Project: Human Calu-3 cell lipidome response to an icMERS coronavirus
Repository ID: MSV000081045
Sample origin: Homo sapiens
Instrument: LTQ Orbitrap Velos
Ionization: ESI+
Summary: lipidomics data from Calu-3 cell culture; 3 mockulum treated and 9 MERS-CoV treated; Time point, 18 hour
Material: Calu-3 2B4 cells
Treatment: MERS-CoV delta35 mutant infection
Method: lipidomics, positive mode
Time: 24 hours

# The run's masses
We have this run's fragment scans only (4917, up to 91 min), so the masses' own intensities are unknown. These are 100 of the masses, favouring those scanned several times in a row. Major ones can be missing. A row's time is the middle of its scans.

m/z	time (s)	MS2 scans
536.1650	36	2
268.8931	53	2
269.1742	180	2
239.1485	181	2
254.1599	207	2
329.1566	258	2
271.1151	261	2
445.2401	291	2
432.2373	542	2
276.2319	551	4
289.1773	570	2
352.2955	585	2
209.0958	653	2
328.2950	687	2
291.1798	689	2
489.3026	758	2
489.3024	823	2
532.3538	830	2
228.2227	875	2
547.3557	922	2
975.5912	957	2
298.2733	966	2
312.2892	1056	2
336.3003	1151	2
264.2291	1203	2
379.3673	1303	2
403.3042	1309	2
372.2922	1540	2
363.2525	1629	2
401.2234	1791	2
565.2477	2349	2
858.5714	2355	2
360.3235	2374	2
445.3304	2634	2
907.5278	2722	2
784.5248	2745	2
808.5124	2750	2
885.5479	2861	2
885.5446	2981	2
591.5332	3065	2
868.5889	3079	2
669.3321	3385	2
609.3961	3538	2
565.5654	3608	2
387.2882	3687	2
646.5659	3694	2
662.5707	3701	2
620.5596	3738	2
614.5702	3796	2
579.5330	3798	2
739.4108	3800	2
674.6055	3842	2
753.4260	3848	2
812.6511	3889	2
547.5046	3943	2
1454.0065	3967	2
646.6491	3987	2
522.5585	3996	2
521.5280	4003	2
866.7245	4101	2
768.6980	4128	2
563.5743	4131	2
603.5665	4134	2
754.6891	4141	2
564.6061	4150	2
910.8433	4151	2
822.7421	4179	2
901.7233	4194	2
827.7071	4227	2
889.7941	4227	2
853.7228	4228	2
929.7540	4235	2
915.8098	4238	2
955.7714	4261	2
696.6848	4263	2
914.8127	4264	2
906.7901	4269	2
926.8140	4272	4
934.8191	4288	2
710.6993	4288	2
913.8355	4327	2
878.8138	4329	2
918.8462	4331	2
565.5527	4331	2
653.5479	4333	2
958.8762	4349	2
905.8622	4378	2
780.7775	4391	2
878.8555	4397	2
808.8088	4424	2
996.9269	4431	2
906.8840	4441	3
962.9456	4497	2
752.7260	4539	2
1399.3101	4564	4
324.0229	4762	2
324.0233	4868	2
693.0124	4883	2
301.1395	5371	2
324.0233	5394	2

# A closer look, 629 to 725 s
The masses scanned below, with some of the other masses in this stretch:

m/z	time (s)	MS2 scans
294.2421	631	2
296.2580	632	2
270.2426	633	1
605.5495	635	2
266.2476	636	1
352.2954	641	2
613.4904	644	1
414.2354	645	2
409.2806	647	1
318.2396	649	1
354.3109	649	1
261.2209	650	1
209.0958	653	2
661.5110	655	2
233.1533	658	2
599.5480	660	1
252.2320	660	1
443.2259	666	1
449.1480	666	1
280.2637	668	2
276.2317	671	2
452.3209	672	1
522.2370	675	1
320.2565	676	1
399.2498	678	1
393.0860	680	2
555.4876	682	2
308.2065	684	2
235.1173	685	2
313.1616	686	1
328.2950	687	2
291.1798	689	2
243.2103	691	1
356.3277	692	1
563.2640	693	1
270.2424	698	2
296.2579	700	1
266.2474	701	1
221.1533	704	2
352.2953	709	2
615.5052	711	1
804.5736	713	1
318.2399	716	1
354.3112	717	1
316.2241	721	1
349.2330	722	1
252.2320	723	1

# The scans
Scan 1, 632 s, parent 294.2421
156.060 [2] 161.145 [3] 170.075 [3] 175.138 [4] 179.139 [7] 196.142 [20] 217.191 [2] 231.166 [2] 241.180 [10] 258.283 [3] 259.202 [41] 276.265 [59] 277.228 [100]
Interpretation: The ion is C18H32NO2+. A better scan would help confirm this. Some main peaks are unassigned, so the spectrum may be mixed.

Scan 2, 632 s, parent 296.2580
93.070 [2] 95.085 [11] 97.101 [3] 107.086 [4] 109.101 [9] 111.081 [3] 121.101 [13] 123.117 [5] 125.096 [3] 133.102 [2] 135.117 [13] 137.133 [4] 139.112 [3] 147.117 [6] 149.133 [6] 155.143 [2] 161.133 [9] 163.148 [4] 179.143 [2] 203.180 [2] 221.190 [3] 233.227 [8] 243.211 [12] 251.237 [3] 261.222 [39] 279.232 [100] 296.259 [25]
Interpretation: The ion is C18H34NO2+.
Annotated peaks: m/z 95.085 C7H11+ | m/z 107.086 C8H11+ | m/z 109.101 C8H13+ | m/z 121.101 C9H13+ | m/z 123.117 C9H15+ | m/z 135.117 C10H15+ | m/z 147.117 C11H15+ | m/z 149.133 C11H17+ | m/z 161.133 C12H17+ | m/z 233.227 C17H29+ | m/z 243.211 C18H27+ | m/z 261.222 C18H29O+ | m/z 279.232 C18H31O2+ | m/z 296.259 precursor

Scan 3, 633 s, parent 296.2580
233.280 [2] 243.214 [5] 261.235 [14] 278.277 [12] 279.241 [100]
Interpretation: The ion is C18H34NO2+. A better scan would help confirm this. Some main peaks are unassigned, so the spectrum may be mixed.

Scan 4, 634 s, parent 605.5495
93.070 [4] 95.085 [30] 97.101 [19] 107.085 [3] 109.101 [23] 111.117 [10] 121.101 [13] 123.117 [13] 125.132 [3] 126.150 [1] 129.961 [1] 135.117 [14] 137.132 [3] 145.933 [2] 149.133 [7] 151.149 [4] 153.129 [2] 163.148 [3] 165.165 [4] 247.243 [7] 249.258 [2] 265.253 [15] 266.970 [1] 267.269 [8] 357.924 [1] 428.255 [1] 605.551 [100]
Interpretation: Likely formula C39H74O5 ([M+H-H2O]+, ion C39H73O4+). Likely class: Glycerolipids.
Annotated peaks: m/z 93.070 C7H9+ | m/z 95.085 C7H11+ | m/z 97.101 C7H13+ | m/z 107.085 C8H11+ | m/z 109.101 C8H13+ | m/z 111.117 C8H15+ | m/z 121.101 C9H13+ | m/z 123.117 C9H15+ | m/z 125.132 C9H17+ | m/z 135.117 C10H15+ | m/z 137.132 C10H17+ | m/z 149.133 C11H17+ | m/z 151.149 C11H19+ | m/z 163.148 C12H19+ | m/z 247.243 C18H31+ | m/z 249.258 C18H33+ | m/z 265.253 C18H33O+ | m/z 267.269 C18H35O+ | m/z 605.551 precursor

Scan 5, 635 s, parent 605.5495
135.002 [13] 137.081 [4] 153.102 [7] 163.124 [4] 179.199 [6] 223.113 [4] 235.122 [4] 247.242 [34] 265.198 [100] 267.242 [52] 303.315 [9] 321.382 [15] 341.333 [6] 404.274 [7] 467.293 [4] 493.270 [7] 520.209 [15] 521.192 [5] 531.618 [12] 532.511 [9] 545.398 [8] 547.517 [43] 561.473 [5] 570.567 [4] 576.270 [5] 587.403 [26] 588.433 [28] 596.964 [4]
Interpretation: The ion is C39H73O4+. A better scan would help confirm this. Some main peaks are unassigned, so the spectrum may be mixed.

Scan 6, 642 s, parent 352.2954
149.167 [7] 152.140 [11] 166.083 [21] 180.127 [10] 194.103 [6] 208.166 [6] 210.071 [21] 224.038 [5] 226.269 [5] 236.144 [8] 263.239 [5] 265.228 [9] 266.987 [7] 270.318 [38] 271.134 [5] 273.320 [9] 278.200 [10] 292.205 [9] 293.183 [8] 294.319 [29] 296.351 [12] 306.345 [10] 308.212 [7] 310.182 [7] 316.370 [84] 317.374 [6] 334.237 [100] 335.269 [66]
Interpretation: Tentative composition C20H38N3O2+. A better scan would help confirm this. Some main peaks are unassigned, so the spectrum may be mixed.

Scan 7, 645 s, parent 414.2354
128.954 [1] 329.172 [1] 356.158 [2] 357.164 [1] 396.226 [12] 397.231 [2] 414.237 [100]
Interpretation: Likely formula C21H33N3O4 ([M+Na]+, ion C21H33N3NaO4+). Likely class: Benzene and substituted derivatives. Another ion of the same compound would help confirm this.
Annotated peaks: m/z 329.172 C18H26NaO4+ | m/z 356.158 C17H23N3NaO4+ | m/z 396.226 C21H31N3NaO3+ | m/z 414.237 precursor

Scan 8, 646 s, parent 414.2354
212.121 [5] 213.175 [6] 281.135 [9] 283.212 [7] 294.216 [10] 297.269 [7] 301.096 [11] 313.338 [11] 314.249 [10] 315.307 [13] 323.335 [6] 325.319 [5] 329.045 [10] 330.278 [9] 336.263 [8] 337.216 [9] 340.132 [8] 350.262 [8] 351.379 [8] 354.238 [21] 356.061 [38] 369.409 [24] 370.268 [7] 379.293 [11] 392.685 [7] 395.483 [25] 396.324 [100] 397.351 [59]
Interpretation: The ion is C21H33N3NaO4+. Another ion of the same compound would help confirm this. Some main peaks are unassigned, so the spectrum may be mixed.

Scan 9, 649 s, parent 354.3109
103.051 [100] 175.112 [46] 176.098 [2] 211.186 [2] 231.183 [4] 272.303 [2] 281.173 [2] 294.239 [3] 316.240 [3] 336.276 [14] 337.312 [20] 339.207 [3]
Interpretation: Reads as siloxane background ion. A better scan would help confirm this.

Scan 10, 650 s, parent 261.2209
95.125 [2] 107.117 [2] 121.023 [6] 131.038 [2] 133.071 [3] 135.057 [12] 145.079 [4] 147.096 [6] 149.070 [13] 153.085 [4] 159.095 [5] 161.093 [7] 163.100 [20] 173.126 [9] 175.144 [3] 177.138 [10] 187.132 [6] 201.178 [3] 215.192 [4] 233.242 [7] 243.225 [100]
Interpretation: Tentative composition C18H29O+. A better scan would help confirm this. Some main peaks are unassigned, so the spectrum may be mixed.

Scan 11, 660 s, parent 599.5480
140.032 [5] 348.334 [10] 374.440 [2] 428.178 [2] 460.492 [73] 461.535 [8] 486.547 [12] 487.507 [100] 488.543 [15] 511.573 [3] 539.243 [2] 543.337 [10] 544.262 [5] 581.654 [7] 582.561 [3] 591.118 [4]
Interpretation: The ion is C35H67N8+. A better scan would help confirm this.

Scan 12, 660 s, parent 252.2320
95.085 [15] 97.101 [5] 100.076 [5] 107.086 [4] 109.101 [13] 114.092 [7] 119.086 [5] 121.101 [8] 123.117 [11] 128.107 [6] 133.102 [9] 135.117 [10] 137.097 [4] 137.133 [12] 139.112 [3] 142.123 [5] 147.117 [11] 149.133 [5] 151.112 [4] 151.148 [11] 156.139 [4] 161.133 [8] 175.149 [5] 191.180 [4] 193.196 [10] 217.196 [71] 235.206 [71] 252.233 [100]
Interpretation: The ion is C16H30NO+. Likely class: Fatty Acyls.
Annotated peaks: m/z 95.085 C7H11+ | m/z 97.101 C7H13+ | m/z 100.076 C5H10NO+ | m/z 107.086 C8H11+ | m/z 109.101 C8H13+ | m/z 114.092 C6H12NO+ | m/z 119.086 C9H11+ | m/z 121.101 C9H13+ | m/z 123.117 C9H15+ | m/z 128.107 C7H14NO+ | m/z 133.102 C10H13+ | m/z 135.117 C10H15+ | m/z 137.097 C9H13O+ | m/z 137.133 C10H17+ | m/z 139.112 C9H15O+ | m/z 142.123 C8H16NO+ | m/z 149.133 C11H17+ | m/z 151.112 C10H15O+ | m/z 151.148 C11H19+ | m/z 156.139 C9H18NO+ | m/z 175.149 C13H19+ | m/z 191.180 C14H23+ | m/z 193.196 C14H25+ | m/z 217.196 C16H25+ | m/z 235.206 C16H27O+ | m/z 252.233 precursor

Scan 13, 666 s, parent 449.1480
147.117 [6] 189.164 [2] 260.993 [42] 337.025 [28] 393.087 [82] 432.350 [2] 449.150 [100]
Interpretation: Neutral losses: C4H8 to 393.087. Formula candidates: C20H25N4O6S+, score 0.62. The first would be C20H24N4O6S as [M+H]+. Assuming C20H25N4O6S+: fragments: 393.087 C16H17N4O6S+, 337.025 C12H9N4O6S+, 260.993 C6H5N4O6S+, 147.117 C11H15+. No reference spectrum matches.

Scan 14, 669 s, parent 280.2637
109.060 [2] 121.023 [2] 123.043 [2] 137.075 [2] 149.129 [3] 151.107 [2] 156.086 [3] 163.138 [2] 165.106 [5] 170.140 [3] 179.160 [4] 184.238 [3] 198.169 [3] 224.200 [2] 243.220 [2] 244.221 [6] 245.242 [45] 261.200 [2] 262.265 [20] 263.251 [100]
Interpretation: The ion is C18H34NO+. A better scan would help confirm this. Some main peaks are unassigned, so the spectrum may be mixed.

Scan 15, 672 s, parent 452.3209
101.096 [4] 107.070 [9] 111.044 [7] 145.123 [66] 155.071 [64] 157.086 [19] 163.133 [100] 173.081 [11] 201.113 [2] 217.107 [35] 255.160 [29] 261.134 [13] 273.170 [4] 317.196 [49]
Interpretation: [M+NH4]+ of C22H42O8, probably Bis[2-(2-butoxyethoxy)ethyl] hexandioate, CCCCOCCOCCOC(=O)CCCCC(=O)OCCOCCOCCCC.
Ranked candidates for C22H42O8 [M+NH4]+: 72% Bis[2-(2-butoxyethoxy)ethyl] hexandioate, CCCCOCCOCCOC(=O)CCCCC(=O)OCCOCCOCCCC | 7% bis[2-[2-(2-methylpropoxy)ethoxy]ethyl] hexanedioate, CC(C)COCCOCCOC(=O)CCCCC(=O)OCCOCCOCC(C)C | 3% bis[2-(2-butoxyethoxy)ethyl] 3-methylpentanedioate, CCCCOCCOCCOC(=O)CC(C)CC(=O)OCCOCCOCCCC | 18% none of these
Annotated peaks: m/z 107.070 C4H11O3+ | m/z 111.044 C6H7O2+ | m/z 145.123 C8H17O2+ (piece *CCOCCOCCCC) | m/z 155.071 C8H11O3+ | m/z 157.086 C8H13O3+ | m/z 163.133 C8H19O3+ (piece *OCCOCCOCCCC) | m/z 173.081 C8H13O4+ | m/z 217.107 C10H17O5+

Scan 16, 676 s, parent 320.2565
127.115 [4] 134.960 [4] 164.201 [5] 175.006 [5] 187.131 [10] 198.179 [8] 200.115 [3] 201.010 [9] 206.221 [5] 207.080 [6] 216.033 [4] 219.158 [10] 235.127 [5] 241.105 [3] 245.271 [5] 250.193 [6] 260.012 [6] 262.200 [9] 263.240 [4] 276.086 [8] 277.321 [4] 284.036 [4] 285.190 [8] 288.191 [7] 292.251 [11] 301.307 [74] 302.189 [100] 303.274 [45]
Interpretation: Tentative composition C20H34NO2+. A better scan would help confirm this.

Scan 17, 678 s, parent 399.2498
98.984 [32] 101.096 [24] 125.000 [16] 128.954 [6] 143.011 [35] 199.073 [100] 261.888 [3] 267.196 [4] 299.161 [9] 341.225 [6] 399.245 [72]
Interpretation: [M+H]+ of C18H39O7P, probably Tri(butoxyethyl)phosphate, CCCCOCCOP(=O)(OCCOCCCC)OCCOCCCC. Likely class: Organic phosphoric acids and derivatives.
Ranked candidates for C18H39O7P [M+H]+: 89% Tri(butoxyethyl)phosphate, CCCCOCCOP(=O)(OCCOCCCC)OCCOCCCC | 11% none of these
Annotated peaks: m/z 98.984 H4O4P+ | m/z 101.096 C6H13O+ (piece *CCOCCCC) | m/z 125.000 C2H6O4P+ | m/z 143.011 C2H8O5P+ | m/z 199.073 C6H16O5P+

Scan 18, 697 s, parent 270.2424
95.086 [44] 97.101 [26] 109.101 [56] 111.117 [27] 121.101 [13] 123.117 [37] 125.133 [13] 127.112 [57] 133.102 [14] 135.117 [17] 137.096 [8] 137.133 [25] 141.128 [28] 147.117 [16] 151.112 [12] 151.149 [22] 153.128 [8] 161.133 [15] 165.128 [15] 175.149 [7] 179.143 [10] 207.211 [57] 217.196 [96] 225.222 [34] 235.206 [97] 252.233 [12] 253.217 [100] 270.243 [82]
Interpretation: The ion is C16H32NO2+.
Annotated peaks: m/z 95.086 C7H11+ | m/z 97.101 C7H13+ | m/z 109.101 C8H13+ | m/z 111.117 C8H15+ | m/z 121.101 C9H13+ | m/z 123.117 C9H15+ | m/z 125.133 C9H17+ | m/z 127.112 C8H15O+ | m/z 133.102 C10H13+ | m/z 135.117 C10H15+ | m/z 137.096 C9H13O+ | m/z 137.133 C10H17+ | m/z 141.128 C9H17O+ | m/z 147.117 C11H15+ | m/z 151.149 C11H19+ | m/z 153.128 C10H17O+ | m/z 175.149 C13H19+ | m/z 207.211 C15H27+ | m/z 217.196 C16H25+ | m/z 225.222 C15H29O+ | m/z 235.206 C16H27O+ | m/z 252.233 C16H30NO+ | m/z 253.217 C16H29O2+ | m/z 270.243 precursor

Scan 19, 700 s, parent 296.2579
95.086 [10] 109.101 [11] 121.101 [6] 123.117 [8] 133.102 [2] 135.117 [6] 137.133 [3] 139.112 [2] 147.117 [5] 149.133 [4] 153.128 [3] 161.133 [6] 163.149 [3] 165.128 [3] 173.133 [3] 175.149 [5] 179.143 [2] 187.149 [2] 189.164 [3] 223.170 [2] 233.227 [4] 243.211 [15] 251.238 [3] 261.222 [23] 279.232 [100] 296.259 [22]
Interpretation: The ion is C18H34NO2+. Likely class: Fatty Acyls.
Annotated peaks: m/z 95.086 C7H11+ | m/z 109.101 C8H13+ | m/z 121.101 C9H13+ | m/z 123.117 C9H15+ | m/z 135.117 C10H15+ | m/z 147.117 C11H15+ | m/z 161.133 C12H17+ | m/z 243.211 C18H27+ | m/z 261.222 C18H29O+ | m/z 279.232 C18H31O2+ | m/z 296.259 precursor

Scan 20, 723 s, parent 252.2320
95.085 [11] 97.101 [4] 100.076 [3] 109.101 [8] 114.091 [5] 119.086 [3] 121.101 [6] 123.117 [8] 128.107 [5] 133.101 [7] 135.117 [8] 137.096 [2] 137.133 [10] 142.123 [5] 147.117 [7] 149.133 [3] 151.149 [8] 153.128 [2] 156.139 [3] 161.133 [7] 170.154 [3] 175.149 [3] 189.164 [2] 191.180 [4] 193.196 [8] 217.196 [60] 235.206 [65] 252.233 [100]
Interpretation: The ion is C16H30NO+.
Annotated peaks: m/z 95.085 C7H11+ | m/z 97.101 C7H13+ | m/z 100.076 C5H10NO+ | m/z 109.101 C8H13+ | m/z 114.091 C6H12NO+ | m/z 119.086 C9H11+ | m/z 121.101 C9H13+ | m/z 123.117 C9H15+ | m/z 128.107 C7H14NO+ | m/z 133.101 C10H13+ | m/z 135.117 C10H15+ | m/z 137.133 C10H17+ | m/z 142.123 C8H16NO+ | m/z 149.133 C11H17+ | m/z 151.149 C11H19+ | m/z 156.139 C9H18NO+ | m/z 170.154 C10H20NO+ | m/z 175.149 C13H19+ | m/z 191.180 C14H23+ | m/z 193.196 C14H25+ | m/z 217.196 C16H25+ | m/z 235.206 C16H27O+ | m/z 252.233 precursor

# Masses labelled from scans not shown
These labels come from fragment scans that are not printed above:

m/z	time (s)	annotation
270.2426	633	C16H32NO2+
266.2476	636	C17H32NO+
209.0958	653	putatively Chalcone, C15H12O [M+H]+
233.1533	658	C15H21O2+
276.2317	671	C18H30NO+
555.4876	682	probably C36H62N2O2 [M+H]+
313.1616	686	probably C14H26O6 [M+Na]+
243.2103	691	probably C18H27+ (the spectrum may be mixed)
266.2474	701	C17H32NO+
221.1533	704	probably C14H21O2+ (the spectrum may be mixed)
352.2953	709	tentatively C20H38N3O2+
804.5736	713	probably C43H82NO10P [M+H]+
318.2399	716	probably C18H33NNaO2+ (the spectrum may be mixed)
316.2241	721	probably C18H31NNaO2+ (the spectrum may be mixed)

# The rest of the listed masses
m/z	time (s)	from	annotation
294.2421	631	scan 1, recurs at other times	probably C18H32NO2+ (the spectrum may be mixed) (perhaps background, or a peak's tail)
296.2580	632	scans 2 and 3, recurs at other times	C18H34NO2+ (perhaps background, or a peak's tail)
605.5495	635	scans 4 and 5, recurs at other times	probably C39H74O5 [M+H-H2O]+ (perhaps background, or a peak's tail)
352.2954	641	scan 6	tentatively C20H38N3O2+ (the spectrum may be mixed)
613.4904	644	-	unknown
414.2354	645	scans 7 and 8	probably C21H33N3O4 [M+Na]+
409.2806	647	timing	probably [M+NH4]+ of the molecule that gives 414.2354 (C21H33N3O4)
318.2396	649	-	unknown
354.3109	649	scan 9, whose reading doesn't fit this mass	unknown
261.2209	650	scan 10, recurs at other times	tentatively C18H29O+ (the spectrum may be mixed) (perhaps background, or a peak's tail)
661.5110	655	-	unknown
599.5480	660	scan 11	probably C35H67N8+
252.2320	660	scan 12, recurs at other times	C16H30NO+ (perhaps background, or a peak's tail)
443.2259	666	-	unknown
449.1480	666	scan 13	unknown
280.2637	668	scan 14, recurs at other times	probably C18H34NO+ (the spectrum may be mixed) (perhaps background, or a peak's tail)
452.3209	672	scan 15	likely Bis[2-(2-butoxyethoxy)ethyl] hexandioate, C22H42O8 [M+NH4]+, usually a lab contaminant
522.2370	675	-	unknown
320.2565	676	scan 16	tentatively C20H34NO2+
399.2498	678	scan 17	likely Tri(butoxyethyl)phosphate, C18H39O7P [M+H]+, usually a lab contaminant
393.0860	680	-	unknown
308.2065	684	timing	probably [M+NH4]+ of the molecule that gives 313.1616 (C14H26O6)
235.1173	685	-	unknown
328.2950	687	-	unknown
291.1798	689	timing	probably [M+H]+ of the molecule that gives 313.1616 (C14H26O6)
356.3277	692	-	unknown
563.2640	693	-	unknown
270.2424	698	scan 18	C16H32NO2+
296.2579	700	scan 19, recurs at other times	C18H34NO2+ (perhaps background, or a peak's tail)
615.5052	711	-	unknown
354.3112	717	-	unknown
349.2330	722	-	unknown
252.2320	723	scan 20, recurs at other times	C16H30NO+ (perhaps background, or a peak's tail)

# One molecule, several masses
- At 645 s, 2 masses probably come from one molecule, C21H33N3O4: 414.2354 [M+Na]+ and 409.2806 [M+NH4]+.
- At 686 s, 3 masses probably come from one molecule, C14H26O6: 313.1616 [M+Na]+, 291.1798 [M+H]+ and 308.2065 [M+NH4]+.